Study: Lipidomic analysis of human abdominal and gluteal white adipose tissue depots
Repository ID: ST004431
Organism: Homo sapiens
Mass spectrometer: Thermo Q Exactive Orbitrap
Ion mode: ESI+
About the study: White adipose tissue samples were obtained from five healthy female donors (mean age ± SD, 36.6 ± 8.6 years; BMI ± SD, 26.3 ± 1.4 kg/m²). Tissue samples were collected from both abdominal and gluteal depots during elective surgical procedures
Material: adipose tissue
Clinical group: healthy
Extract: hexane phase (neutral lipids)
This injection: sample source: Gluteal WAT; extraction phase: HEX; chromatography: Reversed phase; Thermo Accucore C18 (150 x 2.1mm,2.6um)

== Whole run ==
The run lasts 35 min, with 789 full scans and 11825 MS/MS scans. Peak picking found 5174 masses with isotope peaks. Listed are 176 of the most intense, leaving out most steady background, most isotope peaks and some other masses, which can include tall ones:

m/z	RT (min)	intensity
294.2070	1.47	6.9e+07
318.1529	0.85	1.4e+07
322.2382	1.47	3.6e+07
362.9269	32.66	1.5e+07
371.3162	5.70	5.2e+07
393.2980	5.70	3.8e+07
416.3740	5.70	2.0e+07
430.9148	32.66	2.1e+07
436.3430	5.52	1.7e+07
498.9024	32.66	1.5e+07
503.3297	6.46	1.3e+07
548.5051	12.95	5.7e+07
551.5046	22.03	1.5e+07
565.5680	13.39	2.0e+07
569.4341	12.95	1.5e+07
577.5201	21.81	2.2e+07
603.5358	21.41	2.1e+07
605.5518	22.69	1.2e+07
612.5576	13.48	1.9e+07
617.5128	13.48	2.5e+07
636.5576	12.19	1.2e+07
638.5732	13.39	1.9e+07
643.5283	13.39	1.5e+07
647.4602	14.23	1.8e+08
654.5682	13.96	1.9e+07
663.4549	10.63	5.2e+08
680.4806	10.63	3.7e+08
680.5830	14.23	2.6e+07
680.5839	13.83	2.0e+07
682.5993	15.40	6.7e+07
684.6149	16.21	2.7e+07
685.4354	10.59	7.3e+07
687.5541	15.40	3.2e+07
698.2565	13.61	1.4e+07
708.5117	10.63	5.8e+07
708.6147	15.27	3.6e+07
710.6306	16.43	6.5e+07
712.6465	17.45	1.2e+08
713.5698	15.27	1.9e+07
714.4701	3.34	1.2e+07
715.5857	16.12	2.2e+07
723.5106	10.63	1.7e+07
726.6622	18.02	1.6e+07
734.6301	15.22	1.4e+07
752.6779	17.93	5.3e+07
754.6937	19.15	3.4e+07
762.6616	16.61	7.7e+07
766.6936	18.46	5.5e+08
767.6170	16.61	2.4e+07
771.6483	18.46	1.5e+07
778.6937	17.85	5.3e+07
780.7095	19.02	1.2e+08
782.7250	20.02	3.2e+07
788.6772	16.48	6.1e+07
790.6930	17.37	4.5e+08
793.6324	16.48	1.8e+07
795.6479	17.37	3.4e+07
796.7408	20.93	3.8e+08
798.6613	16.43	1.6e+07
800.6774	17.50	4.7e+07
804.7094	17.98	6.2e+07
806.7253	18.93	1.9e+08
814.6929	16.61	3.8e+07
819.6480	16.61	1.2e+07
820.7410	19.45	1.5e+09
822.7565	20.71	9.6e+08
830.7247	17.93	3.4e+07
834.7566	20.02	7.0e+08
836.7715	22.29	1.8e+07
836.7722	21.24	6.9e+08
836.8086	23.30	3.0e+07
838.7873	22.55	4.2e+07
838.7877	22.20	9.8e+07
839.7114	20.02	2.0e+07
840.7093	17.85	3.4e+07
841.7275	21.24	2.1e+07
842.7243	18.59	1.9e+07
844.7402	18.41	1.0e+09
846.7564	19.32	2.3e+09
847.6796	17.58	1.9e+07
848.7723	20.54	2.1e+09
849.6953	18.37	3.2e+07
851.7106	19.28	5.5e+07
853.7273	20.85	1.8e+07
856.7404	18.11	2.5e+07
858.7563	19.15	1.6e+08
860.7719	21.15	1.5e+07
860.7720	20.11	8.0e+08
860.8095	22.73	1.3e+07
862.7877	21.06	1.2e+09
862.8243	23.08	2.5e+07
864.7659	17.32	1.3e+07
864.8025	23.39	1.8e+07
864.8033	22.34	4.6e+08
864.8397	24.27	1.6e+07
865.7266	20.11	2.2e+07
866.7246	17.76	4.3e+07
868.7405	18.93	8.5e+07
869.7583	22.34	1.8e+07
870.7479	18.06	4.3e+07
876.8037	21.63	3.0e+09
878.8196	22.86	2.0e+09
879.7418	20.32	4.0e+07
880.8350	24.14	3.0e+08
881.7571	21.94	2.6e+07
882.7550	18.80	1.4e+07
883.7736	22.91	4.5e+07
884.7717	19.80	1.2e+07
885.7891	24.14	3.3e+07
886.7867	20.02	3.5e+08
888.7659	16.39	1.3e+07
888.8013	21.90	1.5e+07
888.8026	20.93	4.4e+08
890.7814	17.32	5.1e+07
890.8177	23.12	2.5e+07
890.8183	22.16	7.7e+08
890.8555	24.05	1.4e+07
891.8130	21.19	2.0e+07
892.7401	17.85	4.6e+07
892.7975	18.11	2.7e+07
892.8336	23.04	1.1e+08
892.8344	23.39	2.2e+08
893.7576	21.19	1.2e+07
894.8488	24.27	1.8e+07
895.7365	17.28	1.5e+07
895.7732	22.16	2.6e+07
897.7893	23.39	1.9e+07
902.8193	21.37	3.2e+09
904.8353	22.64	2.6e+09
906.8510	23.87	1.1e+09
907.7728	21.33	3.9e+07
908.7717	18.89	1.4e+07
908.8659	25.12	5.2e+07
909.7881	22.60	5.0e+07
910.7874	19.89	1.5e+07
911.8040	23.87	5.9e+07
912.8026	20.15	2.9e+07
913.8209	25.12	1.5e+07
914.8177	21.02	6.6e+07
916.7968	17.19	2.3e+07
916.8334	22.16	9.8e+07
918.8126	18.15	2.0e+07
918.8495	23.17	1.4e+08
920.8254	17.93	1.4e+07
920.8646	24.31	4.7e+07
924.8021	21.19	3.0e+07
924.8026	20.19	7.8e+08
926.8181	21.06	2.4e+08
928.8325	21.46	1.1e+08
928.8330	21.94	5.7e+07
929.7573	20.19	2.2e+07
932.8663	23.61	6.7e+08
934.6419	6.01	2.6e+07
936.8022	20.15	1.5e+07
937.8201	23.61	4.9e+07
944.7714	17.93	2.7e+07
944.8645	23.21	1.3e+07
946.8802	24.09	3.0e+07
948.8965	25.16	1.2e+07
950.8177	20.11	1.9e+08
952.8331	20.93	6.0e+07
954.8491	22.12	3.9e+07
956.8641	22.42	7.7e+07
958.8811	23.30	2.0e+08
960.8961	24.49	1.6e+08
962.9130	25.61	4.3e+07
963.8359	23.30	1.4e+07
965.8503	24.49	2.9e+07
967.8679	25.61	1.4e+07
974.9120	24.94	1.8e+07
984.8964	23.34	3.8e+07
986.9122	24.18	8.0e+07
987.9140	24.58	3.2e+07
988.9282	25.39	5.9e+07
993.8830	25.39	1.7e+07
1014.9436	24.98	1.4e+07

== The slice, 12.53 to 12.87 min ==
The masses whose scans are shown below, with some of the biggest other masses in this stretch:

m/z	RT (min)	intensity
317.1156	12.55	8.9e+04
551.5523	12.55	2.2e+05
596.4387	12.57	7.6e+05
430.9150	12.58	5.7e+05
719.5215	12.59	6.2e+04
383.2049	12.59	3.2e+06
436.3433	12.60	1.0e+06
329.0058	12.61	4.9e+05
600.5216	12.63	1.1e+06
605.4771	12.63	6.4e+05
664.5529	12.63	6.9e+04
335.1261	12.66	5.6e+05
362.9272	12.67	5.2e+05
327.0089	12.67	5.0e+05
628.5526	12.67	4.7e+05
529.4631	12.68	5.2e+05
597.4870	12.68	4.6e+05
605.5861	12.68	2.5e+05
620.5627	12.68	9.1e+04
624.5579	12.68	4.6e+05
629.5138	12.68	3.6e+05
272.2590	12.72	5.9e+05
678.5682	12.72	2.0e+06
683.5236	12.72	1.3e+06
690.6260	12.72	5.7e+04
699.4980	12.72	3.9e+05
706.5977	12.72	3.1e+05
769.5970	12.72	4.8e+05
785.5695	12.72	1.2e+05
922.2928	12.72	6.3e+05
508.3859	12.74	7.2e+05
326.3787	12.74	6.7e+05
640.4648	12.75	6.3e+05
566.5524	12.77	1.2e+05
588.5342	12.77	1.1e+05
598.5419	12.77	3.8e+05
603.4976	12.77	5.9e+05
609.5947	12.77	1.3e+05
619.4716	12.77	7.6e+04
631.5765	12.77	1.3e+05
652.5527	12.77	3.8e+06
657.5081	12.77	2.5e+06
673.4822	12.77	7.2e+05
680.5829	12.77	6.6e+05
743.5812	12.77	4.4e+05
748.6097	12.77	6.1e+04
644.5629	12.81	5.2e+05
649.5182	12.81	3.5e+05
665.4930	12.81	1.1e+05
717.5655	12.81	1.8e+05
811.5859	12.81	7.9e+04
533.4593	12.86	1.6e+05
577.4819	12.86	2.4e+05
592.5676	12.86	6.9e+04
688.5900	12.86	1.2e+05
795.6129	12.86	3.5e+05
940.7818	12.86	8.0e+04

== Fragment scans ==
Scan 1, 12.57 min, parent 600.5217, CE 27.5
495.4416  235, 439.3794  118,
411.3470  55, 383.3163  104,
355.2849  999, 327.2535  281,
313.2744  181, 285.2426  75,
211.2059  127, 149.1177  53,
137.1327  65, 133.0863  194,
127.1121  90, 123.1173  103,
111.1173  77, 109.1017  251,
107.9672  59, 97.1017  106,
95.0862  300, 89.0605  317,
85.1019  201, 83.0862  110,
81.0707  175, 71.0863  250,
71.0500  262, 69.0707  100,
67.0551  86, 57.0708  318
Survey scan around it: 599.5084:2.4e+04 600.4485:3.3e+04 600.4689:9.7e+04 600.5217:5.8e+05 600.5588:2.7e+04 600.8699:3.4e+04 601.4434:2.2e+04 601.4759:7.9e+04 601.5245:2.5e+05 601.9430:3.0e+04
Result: Level 3: TG 32:0 | C35H66O6 | [M+NH4]+.
Peak formulas, by exact mass: 57.0708 C4H9+; 67.0551 C5H7+; 69.0707 C5H9+; 71.0500 C4H7O+; 71.0863 C5H11+; 81.0707 C6H9+; 83.0862 C6H11+; 85.1019 C6H13+; 95.0862 C7H11+; 97.1017 C7H13+; 109.1017 C8H13+; 111.1173 C8H15+; 127.1121 C8H15O+; 211.2059 C14H27O+; 313.2744 C19H37O3+; 327.2535 C19H35O4+; 355.2849 C21H39O4+; 383.3163 C23H43O4+; 439.3794 C27H51O4+ (loss of C8H19NO2); 495.4416 C31H59O4+ (loss of C4H11NO2)

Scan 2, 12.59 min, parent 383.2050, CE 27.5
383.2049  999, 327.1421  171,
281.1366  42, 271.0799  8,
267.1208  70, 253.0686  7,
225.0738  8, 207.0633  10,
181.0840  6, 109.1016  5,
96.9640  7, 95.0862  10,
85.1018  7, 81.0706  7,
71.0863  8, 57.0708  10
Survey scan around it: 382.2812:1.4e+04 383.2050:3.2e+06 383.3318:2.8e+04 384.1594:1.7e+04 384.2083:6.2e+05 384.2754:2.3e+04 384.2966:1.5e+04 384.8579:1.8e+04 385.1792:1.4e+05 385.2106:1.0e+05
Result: Likely Tributyl citrate, CCCCOC(=O)CC(O)(CC(=O)OCCCC)C(=O)OCCCC (C18H32O7, [M+Na]+). Confidence 0.89.
Candidates for C18H32O7 [M+Na]+, with the chance of each: Tributyl citrate, CCCCOC(=O)CC(O)(CC(=O)OCCCC)C(=O)OCCCC, p=0.89; tris(2-methylpropyl) 2-hydroxypropane-1,2,3-tricarboxylate, CC(C)COC(=O)CC(O)(CC(=O)OCC(C)C)C(=O)OCC(C)C, p=0.06; other, p=0.05
Peak formulas, by exact mass: 57.0708 C4H9+; 71.0863 C5H11+; 95.0862 C7H11+; 207.0633 C9H12NaO4+ (loss of C9H20O3); 225.0738 C9H14NaO5+ (loss of C9H18O2); 253.0686 C10H14NaO6+ (loss of C8H18O); 267.1208 C12H20NaO5+ (loss of C6H12O2); 271.0799 C10H16NaO7+ (loss of C8H16); 281.1366 C13H22NaO5+ (loss of C5H10O2); 327.1421 C14H24NaO7+ (loss of C4H8); 383.2049 C18H32NaO7+ (precursor)

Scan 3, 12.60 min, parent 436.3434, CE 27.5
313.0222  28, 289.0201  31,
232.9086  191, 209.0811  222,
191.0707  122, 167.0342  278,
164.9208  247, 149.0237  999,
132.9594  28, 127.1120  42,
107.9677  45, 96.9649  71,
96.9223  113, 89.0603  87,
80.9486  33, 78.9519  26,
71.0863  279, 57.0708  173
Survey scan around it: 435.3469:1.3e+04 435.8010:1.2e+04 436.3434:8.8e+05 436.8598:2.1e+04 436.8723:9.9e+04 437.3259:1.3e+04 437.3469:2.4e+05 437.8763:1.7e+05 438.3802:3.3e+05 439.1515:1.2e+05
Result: Tentatively Diisononyl phthalate, CC(C)CCCCCCOC(=O)c1ccccc1C(=O)OCCCCCCC(C)C or a related isomer (C26H42O4, [M+NH4]+). Confidence 0.68. Class: Benzene and substituted derivatives.
Candidates for C26H42O4 [M+NH4]+, with the chance of each: Diisononyl phthalate, CC(C)CCCCCCOC(=O)c1ccccc1C(=O)OCCCCCCC(C)C, p=0.27; 3-O-pentadecyl 1-O-propyl benzene-1,3-dicarboxylate, CCCCCCCCCCCCCCCOC(=O)c1cccc(C(=O)OCCC)c1, p=0.03; Dinonyl phthalate, CCCCCCCCCOC(=O)c1ccccc1C(=O)OCCCCCCCCC, p=0.03; Octyl decyl phthalate, CCCCCCCCCCOC(=O)c1ccccc1C(=O)OCCCCCCCC, p=0.03; other, p=0.64
Peak formulas, by exact mass: 57.0708 C4H9+; 71.0863 C5H11+; 127.1120 C8H15O+; 149.0237 C8H5O3+; 167.0342 C8H7O4+; 191.0707 C11H11O3+; 209.0811 C11H13O4+

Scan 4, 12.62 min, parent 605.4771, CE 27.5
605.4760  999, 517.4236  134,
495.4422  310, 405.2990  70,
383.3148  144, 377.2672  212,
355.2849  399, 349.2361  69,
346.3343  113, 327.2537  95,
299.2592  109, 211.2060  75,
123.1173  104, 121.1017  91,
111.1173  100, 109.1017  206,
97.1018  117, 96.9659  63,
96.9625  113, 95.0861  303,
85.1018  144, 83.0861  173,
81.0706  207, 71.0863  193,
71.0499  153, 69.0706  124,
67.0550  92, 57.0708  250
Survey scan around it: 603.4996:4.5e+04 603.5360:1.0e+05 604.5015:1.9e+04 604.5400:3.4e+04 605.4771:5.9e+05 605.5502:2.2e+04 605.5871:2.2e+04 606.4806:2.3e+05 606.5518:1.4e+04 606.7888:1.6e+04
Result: Comes out with scan 1, and together they fit one molecule, C35H66O6, as [M+NH4]+ there and [M+Na]+ here. So this ion is probably C35H66NaO6+.
Peak formulas, by exact mass: 57.0708 C4H9+; 67.0550 C5H7+; 69.0706 C5H9+; 71.0499 C4H7O+; 71.0863 C5H11+; 81.0706 C6H9+; 83.0861 C6H11+; 85.1018 C6H13+; 95.0861 C7H11+; 97.1018 C7H13+; 109.1017 C8H13+; 111.1173 C8H15+; 211.2060 C14H27O+; 299.2592 C18H35O3+; 327.2537 C19H35O4+; 349.2361 C19H34NaO4+; 377.2672 C21H38NaO4+; 383.3148 C21H44NaO4+; 405.2990 C23H42NaO4+; 517.4236 C31H58NaO4+ (loss of C4H8O2); 605.4760 C35H66NaO6+ (precursor)

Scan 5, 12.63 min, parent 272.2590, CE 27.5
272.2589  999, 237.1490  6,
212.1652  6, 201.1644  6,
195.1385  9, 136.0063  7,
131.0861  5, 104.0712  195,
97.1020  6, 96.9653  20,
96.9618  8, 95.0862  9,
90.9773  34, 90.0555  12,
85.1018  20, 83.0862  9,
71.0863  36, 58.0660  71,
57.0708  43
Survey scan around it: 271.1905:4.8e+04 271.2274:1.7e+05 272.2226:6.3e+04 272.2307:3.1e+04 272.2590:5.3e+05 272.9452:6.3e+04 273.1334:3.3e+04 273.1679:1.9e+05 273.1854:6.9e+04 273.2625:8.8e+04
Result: Tentatively 2-(Dodecyldimethylammonio)acetate, CCCCCCCCCCCC[N+](C)(C)CC(=O)[O-] or a related isomer (C16H33NO2, [M+H]+). Confidence 0.69. Class: Carboxylic acids and derivatives.
Peak formulas, by exact mass: 57.0708 C4H9+; 58.0660 C3H8N+; 71.0863 C5H11+; 83.0862 C6H11+ (loss of C10H23NO2); 85.1018 C6H13+ (loss of C10H21NO2); 90.0555 C3H8NO2+ (loss of C13H26); 95.0862 C7H11+; 104.0712 C4H10NO2+ (loss of C12H24); 272.2589 C16H34NO2+ (precursor)

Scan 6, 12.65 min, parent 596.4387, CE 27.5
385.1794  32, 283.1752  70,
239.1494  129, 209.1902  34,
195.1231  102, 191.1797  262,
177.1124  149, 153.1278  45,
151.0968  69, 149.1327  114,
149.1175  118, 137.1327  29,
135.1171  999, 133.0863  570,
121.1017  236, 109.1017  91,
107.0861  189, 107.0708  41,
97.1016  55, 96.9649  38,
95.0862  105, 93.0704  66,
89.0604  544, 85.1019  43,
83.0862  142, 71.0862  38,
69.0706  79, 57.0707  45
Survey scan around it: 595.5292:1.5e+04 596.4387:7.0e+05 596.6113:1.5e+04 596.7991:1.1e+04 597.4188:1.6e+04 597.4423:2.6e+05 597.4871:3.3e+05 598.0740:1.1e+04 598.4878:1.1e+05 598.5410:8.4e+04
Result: Best ion formula, uncertain: C30H62NO10+. Confidence 0.52.
Peak formulas, by exact mass: 57.0707 C4H9+; 69.0706 C5H9+; 83.0862 C6H11+; 85.1019 C6H13+; 89.0604 C4H9O2+; 93.0704 C7H9+; 95.0862 C7H11+; 97.1016 C7H13+; 107.0708 C4H11O3+; 107.0861 C8H11+; 109.1017 C8H13+; 133.0863 C6H13O3+; 151.0968 C6H15O4+; 153.1278 C10H17O+; 177.1124 C8H17O4+; 191.1797 C14H23+; 195.1231 C8H19O5+; 239.1494 C10H23O6+

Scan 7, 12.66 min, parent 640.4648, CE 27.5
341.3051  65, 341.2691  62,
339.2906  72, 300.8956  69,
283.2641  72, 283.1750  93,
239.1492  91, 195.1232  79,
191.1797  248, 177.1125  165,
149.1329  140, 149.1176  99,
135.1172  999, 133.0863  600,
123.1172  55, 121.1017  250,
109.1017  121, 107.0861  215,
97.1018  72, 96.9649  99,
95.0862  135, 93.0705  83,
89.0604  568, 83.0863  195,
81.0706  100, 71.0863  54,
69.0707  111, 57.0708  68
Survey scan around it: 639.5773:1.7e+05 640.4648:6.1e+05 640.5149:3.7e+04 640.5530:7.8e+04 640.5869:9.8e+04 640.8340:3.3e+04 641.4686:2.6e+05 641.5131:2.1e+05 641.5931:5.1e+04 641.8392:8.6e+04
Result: Best ion formula, uncertain: C32H66NO11+. This spectrum alone may not be enough to confirm it. Confidence 0.79.
Peak formulas, by exact mass: 57.0708 C4H9+; 69.0707 C5H9+; 71.0863 C5H11+; 81.0706 C6H9+; 83.0863 C6H11+; 89.0604 C4H9O2+; 93.0705 C7H9+; 95.0862 C7H11+; 97.1018 C7H13+; 107.0861 C8H11+; 109.1017 C8H13+; 133.0863 C6H13O3+; 177.1125 C8H17O4+; 191.1797 C14H23+; 195.1232 C8H19O5+; 239.1492 C10H23O6+; 283.2641 C18H35O2+; 339.2906 C21H39O3+

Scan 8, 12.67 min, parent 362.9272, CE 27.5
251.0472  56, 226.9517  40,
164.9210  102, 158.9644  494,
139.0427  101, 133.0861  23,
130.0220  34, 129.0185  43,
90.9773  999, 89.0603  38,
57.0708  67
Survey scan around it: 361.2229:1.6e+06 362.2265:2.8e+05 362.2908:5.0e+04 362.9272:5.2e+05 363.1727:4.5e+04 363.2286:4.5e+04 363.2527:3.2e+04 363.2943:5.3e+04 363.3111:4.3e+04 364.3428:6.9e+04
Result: Likely salt cluster ion. Confidence 0.94.

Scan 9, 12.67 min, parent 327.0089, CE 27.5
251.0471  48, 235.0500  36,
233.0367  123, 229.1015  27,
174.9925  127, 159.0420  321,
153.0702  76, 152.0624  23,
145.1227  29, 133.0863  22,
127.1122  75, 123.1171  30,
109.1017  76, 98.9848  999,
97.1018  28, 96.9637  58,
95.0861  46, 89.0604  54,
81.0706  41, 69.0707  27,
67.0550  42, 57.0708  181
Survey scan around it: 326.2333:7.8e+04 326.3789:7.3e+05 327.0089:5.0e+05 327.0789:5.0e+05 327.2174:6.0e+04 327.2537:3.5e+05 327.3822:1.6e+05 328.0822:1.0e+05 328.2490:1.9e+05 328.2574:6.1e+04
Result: Best ion formula, uncertain: C9H19Cl3O4P+. The spectrum may be mixed.

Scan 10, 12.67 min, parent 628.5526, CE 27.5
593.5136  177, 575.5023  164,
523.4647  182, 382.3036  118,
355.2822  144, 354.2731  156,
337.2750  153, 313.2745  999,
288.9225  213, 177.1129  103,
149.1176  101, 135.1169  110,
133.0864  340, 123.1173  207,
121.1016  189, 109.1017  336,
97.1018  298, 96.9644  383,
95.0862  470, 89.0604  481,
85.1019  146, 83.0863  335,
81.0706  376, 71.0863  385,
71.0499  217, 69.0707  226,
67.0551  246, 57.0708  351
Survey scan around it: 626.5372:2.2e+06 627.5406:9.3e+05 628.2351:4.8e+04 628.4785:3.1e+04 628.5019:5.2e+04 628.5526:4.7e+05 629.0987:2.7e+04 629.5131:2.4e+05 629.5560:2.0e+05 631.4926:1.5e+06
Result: Best ion formula, uncertain: C37H74NO6+.
Peak formulas, by exact mass: 57.0708 C4H9+; 67.0551 C5H7+; 69.0707 C5H9+; 71.0499 C4H7O+; 71.0863 C5H11+; 81.0706 C6H9+; 83.0863 C6H11+; 85.1019 C6H13+; 95.0862 C7H11+; 97.1018 C7H13+; 109.1017 C8H13+; 313.2745 C19H37O3+; 337.2750 C21H37O3+

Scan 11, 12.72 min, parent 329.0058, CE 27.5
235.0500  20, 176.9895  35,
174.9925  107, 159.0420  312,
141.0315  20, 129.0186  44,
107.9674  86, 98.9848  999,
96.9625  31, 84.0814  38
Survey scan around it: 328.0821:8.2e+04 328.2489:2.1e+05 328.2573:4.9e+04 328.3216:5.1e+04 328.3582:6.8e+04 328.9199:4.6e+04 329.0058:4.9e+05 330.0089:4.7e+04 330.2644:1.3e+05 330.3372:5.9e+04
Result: Best ion formula, uncertain: C9H19Cl3O4P+. What was isolated is the M+2 isotope of that ion.

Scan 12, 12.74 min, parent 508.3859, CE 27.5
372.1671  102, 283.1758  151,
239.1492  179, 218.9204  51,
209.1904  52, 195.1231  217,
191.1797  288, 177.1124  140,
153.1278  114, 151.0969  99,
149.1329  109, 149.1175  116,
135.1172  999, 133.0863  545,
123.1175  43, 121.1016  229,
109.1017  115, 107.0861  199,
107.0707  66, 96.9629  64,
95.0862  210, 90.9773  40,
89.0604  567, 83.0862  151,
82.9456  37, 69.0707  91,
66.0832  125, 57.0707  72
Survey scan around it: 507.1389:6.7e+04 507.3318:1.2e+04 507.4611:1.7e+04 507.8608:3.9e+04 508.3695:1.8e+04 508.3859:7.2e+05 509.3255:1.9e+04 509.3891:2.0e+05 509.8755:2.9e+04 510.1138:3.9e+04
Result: Likely formula C26H50O8 ([M+NH4]+, ion C26H54NO8+). Confidence 0.77.
Peak formulas, by exact mass: 57.0707 C4H9+; 69.0707 C5H9+; 83.0862 C6H11+; 89.0604 C4H9O2+; 95.0862 C7H11+; 107.0707 C4H11O3+; 107.0861 C8H11+; 109.1017 C8H13+; 133.0863 C6H13O3+; 151.0969 C6H15O4+; 153.1278 C10H17O+; 177.1124 C8H17O4+; 191.1797 C14H23+; 195.1231 C8H19O5+; 209.1904 C14H25O+; 239.1492 C10H23O6+; 283.1758 C12H27O7+

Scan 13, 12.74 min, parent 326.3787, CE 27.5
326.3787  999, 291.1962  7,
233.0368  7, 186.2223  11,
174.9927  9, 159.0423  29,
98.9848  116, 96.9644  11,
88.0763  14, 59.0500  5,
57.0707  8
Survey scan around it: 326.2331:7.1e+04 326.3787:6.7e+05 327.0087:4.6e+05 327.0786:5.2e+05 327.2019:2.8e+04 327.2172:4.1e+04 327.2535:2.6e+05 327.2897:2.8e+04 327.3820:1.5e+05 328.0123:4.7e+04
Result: Best ion formula, uncertain: C22H48N+.

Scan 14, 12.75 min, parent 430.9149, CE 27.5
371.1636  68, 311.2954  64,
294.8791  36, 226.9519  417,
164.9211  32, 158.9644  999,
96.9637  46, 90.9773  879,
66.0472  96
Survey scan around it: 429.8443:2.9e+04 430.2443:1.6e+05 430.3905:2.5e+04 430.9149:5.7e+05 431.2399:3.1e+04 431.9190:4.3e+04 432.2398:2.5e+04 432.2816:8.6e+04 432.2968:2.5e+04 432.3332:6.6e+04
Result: Likely salt cluster ion. Confidence 0.84.

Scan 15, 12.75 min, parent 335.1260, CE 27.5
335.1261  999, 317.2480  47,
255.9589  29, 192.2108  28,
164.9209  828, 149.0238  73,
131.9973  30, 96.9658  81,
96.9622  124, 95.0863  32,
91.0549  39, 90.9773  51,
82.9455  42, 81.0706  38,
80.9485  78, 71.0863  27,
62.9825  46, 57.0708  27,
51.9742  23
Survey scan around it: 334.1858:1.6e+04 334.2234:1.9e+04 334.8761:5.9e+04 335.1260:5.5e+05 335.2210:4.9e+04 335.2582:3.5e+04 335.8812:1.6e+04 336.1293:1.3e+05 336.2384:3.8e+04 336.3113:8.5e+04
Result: Composition C19H20NaO4+; not identified further. Another ion of the same compound would help confirm this.

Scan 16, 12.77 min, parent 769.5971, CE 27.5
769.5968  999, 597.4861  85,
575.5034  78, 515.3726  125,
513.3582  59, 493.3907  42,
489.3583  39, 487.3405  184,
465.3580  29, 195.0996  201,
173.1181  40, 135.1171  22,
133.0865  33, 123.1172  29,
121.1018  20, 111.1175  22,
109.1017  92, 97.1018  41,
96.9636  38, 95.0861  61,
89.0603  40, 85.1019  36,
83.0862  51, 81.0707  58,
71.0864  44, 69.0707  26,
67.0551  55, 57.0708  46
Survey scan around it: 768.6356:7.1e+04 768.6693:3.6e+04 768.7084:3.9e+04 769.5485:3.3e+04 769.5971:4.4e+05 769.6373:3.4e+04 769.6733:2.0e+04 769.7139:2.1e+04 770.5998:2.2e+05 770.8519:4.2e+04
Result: Best ion formula, uncertain: C46H82NaO7+.
Peak formulas, by exact mass: 57.0708 C4H9+; 67.0551 C5H7+; 69.0707 C5H9+; 71.0864 C5H11+; 81.0707 C6H9+; 83.0862 C6H11+; 85.1019 C6H13+; 95.0861 C7H11+; 97.1018 C7H13+; 109.1017 C8H13+; 111.1175 C8H15+; 173.1181 C9H17O3+; 195.0996 C9H16NaO3+; 465.3580 C26H50NaO5+; 487.3405 C28H48NaO5+; 493.3907 C30H53O5+; 513.3582 C30H50NaO5+; 515.3726 C30H52NaO5+; 575.5034 C35H68NaO4+ (loss of C11H14O3); 769.5968 C46H82NaO7+ (precursor)

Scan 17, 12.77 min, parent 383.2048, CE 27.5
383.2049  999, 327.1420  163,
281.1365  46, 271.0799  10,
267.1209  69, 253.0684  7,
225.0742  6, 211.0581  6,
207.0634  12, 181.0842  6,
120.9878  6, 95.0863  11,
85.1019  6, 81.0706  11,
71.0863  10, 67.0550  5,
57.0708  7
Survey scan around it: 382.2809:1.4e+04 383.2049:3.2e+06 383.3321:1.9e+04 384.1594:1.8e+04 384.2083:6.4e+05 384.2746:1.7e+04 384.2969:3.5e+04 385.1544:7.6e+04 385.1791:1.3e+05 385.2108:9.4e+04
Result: Likely Tributyl citrate, CCCCOC(=O)CC(O)(CC(=O)OCCCC)C(=O)OCCCC (C18H32O7, [M+Na]+). Confidence 0.89. Class: Carboxylic acids and derivatives.
Candidates for C18H32O7 [M+Na]+, with the chance of each: Tributyl citrate, CCCCOC(=O)CC(O)(CC(=O)OCCCC)C(=O)OCCCC, p=0.89; tris(2-methylpropyl) 2-hydroxypropane-1,2,3-tricarboxylate, CC(C)COC(=O)CC(O)(CC(=O)OCC(C)C)C(=O)OCC(C)C, p=0.06; other, p=0.05
Peak formulas, by exact mass: 57.0708 C4H9+; 71.0863 C5H11+; 81.0706 C6H9+; 95.0863 C7H11+; 207.0634 C9H12NaO4+ (loss of C9H20O3); 267.1209 C12H20NaO5+ (loss of C6H12O2); 271.0799 C10H16NaO7+ (loss of C8H16); 281.1365 C13H22NaO5+ (loss of C5H10O2); 327.1420 C14H24NaO7+ (loss of C4H8); 383.2049 C18H32NaO7+ (precursor)

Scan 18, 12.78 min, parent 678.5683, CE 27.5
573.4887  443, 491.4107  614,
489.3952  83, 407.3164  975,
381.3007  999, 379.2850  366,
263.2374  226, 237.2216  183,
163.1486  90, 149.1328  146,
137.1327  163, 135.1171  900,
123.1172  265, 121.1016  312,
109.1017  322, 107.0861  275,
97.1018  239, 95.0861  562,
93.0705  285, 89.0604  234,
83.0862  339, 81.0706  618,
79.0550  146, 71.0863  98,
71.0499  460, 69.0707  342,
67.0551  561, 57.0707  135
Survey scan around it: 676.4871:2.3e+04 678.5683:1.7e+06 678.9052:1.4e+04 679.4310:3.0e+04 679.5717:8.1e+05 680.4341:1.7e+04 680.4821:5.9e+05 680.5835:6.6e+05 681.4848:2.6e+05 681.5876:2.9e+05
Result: triacylglycerol; TG 38:3; C41H72O6; [M+NH4]+.
Peak formulas, by exact mass: 57.0707 C4H9+; 67.0551 C5H7+; 69.0707 C5H9+; 71.0499 C4H7O+; 71.0863 C5H11+; 79.0550 C6H7+; 81.0706 C6H9+; 83.0862 C6H11+; 93.0705 C7H9+; 95.0861 C7H11+; 97.1018 C7H13+; 107.0861 C8H11+; 109.1017 C8H13+; 163.1486 C12H19+; 237.2216 C16H29O+; 263.2374 C18H31O+; 379.2850 C23H39O4+; 381.3007 C23H41O4+; 407.3164 C25H43O4+; 489.3952 C31H53O4+ (loss of C10H23NO2); 491.4107 C31H55O4+ (loss of C10H21NO2); 573.4887 C37H65O4+ (loss of C4H11NO2)

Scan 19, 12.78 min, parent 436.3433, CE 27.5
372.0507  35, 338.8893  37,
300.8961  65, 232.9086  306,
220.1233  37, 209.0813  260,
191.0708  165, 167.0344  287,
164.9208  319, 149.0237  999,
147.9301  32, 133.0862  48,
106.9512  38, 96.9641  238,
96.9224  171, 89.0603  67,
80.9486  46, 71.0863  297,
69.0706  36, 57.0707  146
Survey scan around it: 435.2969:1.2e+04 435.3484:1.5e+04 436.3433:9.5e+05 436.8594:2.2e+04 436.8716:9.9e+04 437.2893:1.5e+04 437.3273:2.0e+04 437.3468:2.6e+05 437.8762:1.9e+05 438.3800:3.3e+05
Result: Tentatively Diisononyl phthalate, CC(C)CCCCCCOC(=O)c1ccccc1C(=O)OCCCCCCC(C)C or a related isomer (C26H42O4, [M+NH4]+). Confidence 0.67. Class: Benzene and substituted derivatives.
Candidates for C26H42O4 [M+NH4]+, with the chance of each: Diisononyl phthalate, CC(C)CCCCCCOC(=O)c1ccccc1C(=O)OCCCCCCC(C)C, p=0.27; 3-O-pentadecyl 1-O-propyl benzene-1,3-dicarboxylate, CCCCCCCCCCCCCCCOC(=O)c1cccc(C(=O)OCCC)c1, p=0.03; Dinonyl phthalate, CCCCCCCCCOC(=O)c1ccccc1C(=O)OCCCCCCCCC, p=0.03; Octyl decyl phthalate, CCCCCCCCCCOC(=O)c1ccccc1C(=O)OCCCCCCCC, p=0.03; other, p=0.64
Peak formulas, by exact mass: 57.0707 C4H9+; 71.0863 C5H11+; 149.0237 C8H5O3+; 167.0344 C8H7O4+; 191.0708 C11H11O3+; 209.0813 C11H13O4+

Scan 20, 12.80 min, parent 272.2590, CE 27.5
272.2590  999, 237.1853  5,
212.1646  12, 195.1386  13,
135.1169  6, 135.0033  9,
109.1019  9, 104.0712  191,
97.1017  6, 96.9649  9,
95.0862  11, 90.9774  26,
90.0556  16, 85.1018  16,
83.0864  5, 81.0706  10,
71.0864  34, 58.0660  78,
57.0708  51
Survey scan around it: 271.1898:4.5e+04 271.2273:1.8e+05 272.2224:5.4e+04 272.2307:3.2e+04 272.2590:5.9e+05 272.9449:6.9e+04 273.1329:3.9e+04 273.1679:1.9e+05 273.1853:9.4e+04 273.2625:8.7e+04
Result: Tentatively 2-(Dodecyldimethylammonio)acetate, CCCCCCCCCCCC[N+](C)(C)CC(=O)[O-] or a related isomer (C16H33NO2, [M+H]+). Confidence 0.70. Class: Carboxylic acids and derivatives.
Peak formulas, by exact mass: 57.0708 C4H9+; 58.0660 C3H8N+; 71.0864 C5H11+; 81.0706 C6H9+; 85.1018 C6H13+ (loss of C10H21NO2); 90.0556 C3H8NO2+ (loss of C13H26); 95.0862 C7H11+; 104.0712 C4H10NO2+ (loss of C12H24); 109.1019 C8H13+; 272.2590 C16H34NO2+ (precursor)

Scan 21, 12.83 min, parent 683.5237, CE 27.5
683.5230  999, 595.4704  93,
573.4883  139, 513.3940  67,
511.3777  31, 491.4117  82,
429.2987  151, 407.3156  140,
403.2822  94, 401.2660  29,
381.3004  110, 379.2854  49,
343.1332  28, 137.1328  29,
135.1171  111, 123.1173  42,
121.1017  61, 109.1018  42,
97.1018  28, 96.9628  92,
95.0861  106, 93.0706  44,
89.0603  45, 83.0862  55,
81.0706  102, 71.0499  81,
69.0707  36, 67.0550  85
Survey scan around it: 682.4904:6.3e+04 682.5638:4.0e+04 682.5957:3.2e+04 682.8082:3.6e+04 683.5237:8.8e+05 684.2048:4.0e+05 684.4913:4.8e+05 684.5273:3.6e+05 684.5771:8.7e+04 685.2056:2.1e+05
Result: Appears at about the same time as scan 18, and the two masses fit one molecule, C41H72O6, as [M+NH4]+ there and [M+Na]+ here. So this ion is probably C41H72NaO6+.
Peak formulas, by exact mass: 67.0550 C5H7+; 69.0707 C5H9+; 71.0499 C4H7O+; 81.0706 C6H9+; 83.0862 C6H11+; 93.0706 C7H9+; 95.0861 C7H11+; 97.1018 C7H13+; 109.1018 C8H13+; 379.2854 C23H39O4+; 381.3004 C21H42NaO4+; 407.3156 C23H44NaO4+; 429.2987 C25H42NaO4+; 491.4117 C31H55O4+ (loss of C10H17NaO2); 511.3777 C31H52NaO4+ (loss of C10H20O2); 513.3940 C31H54NaO4+ (loss of C10H18O2); 573.4883 C35H66NaO4+ (loss of C6H6O2); 683.5230 C41H72NaO6+ (precursor)

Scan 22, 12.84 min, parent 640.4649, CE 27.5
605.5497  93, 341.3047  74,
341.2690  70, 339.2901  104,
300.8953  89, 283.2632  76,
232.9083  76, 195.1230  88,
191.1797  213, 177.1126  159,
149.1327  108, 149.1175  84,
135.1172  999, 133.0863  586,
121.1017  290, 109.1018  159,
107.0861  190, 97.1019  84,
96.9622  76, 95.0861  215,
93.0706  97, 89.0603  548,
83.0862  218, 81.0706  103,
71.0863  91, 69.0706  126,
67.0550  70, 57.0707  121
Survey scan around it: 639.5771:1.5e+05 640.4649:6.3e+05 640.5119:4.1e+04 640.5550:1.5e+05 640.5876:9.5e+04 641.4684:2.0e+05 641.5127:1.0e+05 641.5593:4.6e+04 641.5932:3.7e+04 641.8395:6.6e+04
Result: Best ion formula, uncertain: C32H66NO11+. This spectrum alone may not be enough to confirm it. Confidence 0.79.
Peak formulas, by exact mass: 57.0707 C4H9+; 67.0550 C5H7+; 69.0706 C5H9+; 71.0863 C5H11+; 81.0706 C6H9+; 83.0862 C6H11+; 89.0603 C4H9O2+; 93.0706 C7H9+; 95.0861 C7H11+; 97.1019 C7H13+; 107.0861 C8H11+; 109.1018 C8H13+; 133.0863 C6H13O3+; 177.1126 C8H17O4+; 191.1797 C14H23+; 195.1230 C8H19O5+; 339.2901 C21H39O3+

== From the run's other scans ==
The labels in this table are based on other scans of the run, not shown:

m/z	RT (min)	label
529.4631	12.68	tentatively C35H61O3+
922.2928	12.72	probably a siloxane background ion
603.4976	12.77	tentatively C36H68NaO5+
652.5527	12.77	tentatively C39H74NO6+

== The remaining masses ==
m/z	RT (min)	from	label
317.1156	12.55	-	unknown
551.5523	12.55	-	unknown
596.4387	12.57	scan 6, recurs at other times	tentatively C30H62NO10+ (perhaps background, or a peak's tail)
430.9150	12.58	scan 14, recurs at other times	probably a salt cluster ion (perhaps background, or a peak's tail)
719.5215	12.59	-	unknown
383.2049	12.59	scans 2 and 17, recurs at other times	likely Tributyl citrate, C18H32O7 [M+Na]+, usually a lab contaminant (perhaps background, or a peak's tail)
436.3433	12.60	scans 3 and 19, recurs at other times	tentatively Diisononyl phthalate or an isomer, C26H42O4 [M+NH4]+, usually a lab contaminant (perhaps background, or a peak's tail)
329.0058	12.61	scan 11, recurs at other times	perhaps an isotope peak of C9H19Cl3O4P+ (perhaps background, or a peak's tail)
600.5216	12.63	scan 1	TG 32:0, C35H66O6 [M+NH4]+
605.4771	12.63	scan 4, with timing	probably [M+Na]+ of the molecule that gives 600.5216 (TG 32:0)
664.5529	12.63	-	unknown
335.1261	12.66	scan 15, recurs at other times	probably C19H20NaO4+ (perhaps background, or a peak's tail)
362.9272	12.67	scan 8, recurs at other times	probably a salt cluster ion (perhaps background, or a peak's tail)
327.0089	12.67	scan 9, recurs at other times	tentatively C9H19Cl3O4P+ (the spectrum may be mixed) (perhaps background, or a peak's tail)
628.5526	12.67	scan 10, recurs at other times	tentatively C37H74NO6+ (perhaps background, or a peak's tail)
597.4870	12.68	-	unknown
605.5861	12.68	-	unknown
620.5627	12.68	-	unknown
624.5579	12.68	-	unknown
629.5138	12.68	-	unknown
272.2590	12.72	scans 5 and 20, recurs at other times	tentatively 2-(Dodecyldimethylammonio)acetate or an isomer, C16H33NO2 [M+H]+, usually a lab contaminant (perhaps background, or a peak's tail)
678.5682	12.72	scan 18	TG 38:3, C41H72O6 [M+NH4]+
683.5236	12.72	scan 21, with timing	probably [M+Na]+ of the molecule that gives 678.5682 (TG 38:3)
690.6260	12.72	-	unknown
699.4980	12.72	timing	probably [M+K]+ of the molecule that gives 678.5682 (TG 38:3)
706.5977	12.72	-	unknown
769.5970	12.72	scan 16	tentatively C46H82NaO7+
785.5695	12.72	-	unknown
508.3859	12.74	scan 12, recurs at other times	probably C26H50O8 [M+NH4]+ (perhaps background, or a peak's tail)
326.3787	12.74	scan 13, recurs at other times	tentatively C22H48N+ (perhaps background, or a peak's tail)
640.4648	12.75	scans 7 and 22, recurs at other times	tentatively C32H66NO11+ (perhaps background, or a peak's tail)
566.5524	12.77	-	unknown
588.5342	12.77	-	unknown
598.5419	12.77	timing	probably [M+NH4]+ of the molecule that gives 603.4976 (tentatively C36H68O5)
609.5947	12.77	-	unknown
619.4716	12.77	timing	probably [M+K]+ of the molecule that gives 603.4976 (tentatively C36H68O5)
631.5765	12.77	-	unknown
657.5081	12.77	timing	probably [M+Na]+ of the molecule that gives 652.5527 (tentatively C39H70O6)
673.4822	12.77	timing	probably [M+K]+ of the molecule that gives 652.5527 (tentatively C39H70O6)
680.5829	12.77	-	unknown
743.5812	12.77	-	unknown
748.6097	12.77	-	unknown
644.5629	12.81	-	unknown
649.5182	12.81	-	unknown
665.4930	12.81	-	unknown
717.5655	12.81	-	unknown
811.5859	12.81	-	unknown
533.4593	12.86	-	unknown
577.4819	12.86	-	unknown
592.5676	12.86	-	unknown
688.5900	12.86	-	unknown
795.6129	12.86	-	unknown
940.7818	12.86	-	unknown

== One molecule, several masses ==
- At 12.63 min, 2 masses probably come from one molecule, TG 32:0 (C35H66O6): 600.5216 [M+NH4]+ and 605.4771 [M+Na]+.
- At 12.72 min, 3 masses probably come from one molecule, TG 38:3 (C41H72O6): 678.5682 [M+NH4]+, 683.5236 [M+Na]+ and 699.4980 [M+K]+.
- At 12.77 min, 3 masses probably come from one molecule, C39H70O6: 652.5527 [M+NH4]+, 657.5081 [M+Na]+ and 673.4822 [M+K]+.
- At 12.77 min, 3 masses probably come from one molecule, C36H68O5: 603.4976 [M+Na]+, 598.5419 [M+NH4]+ and 619.4716 [M+K]+.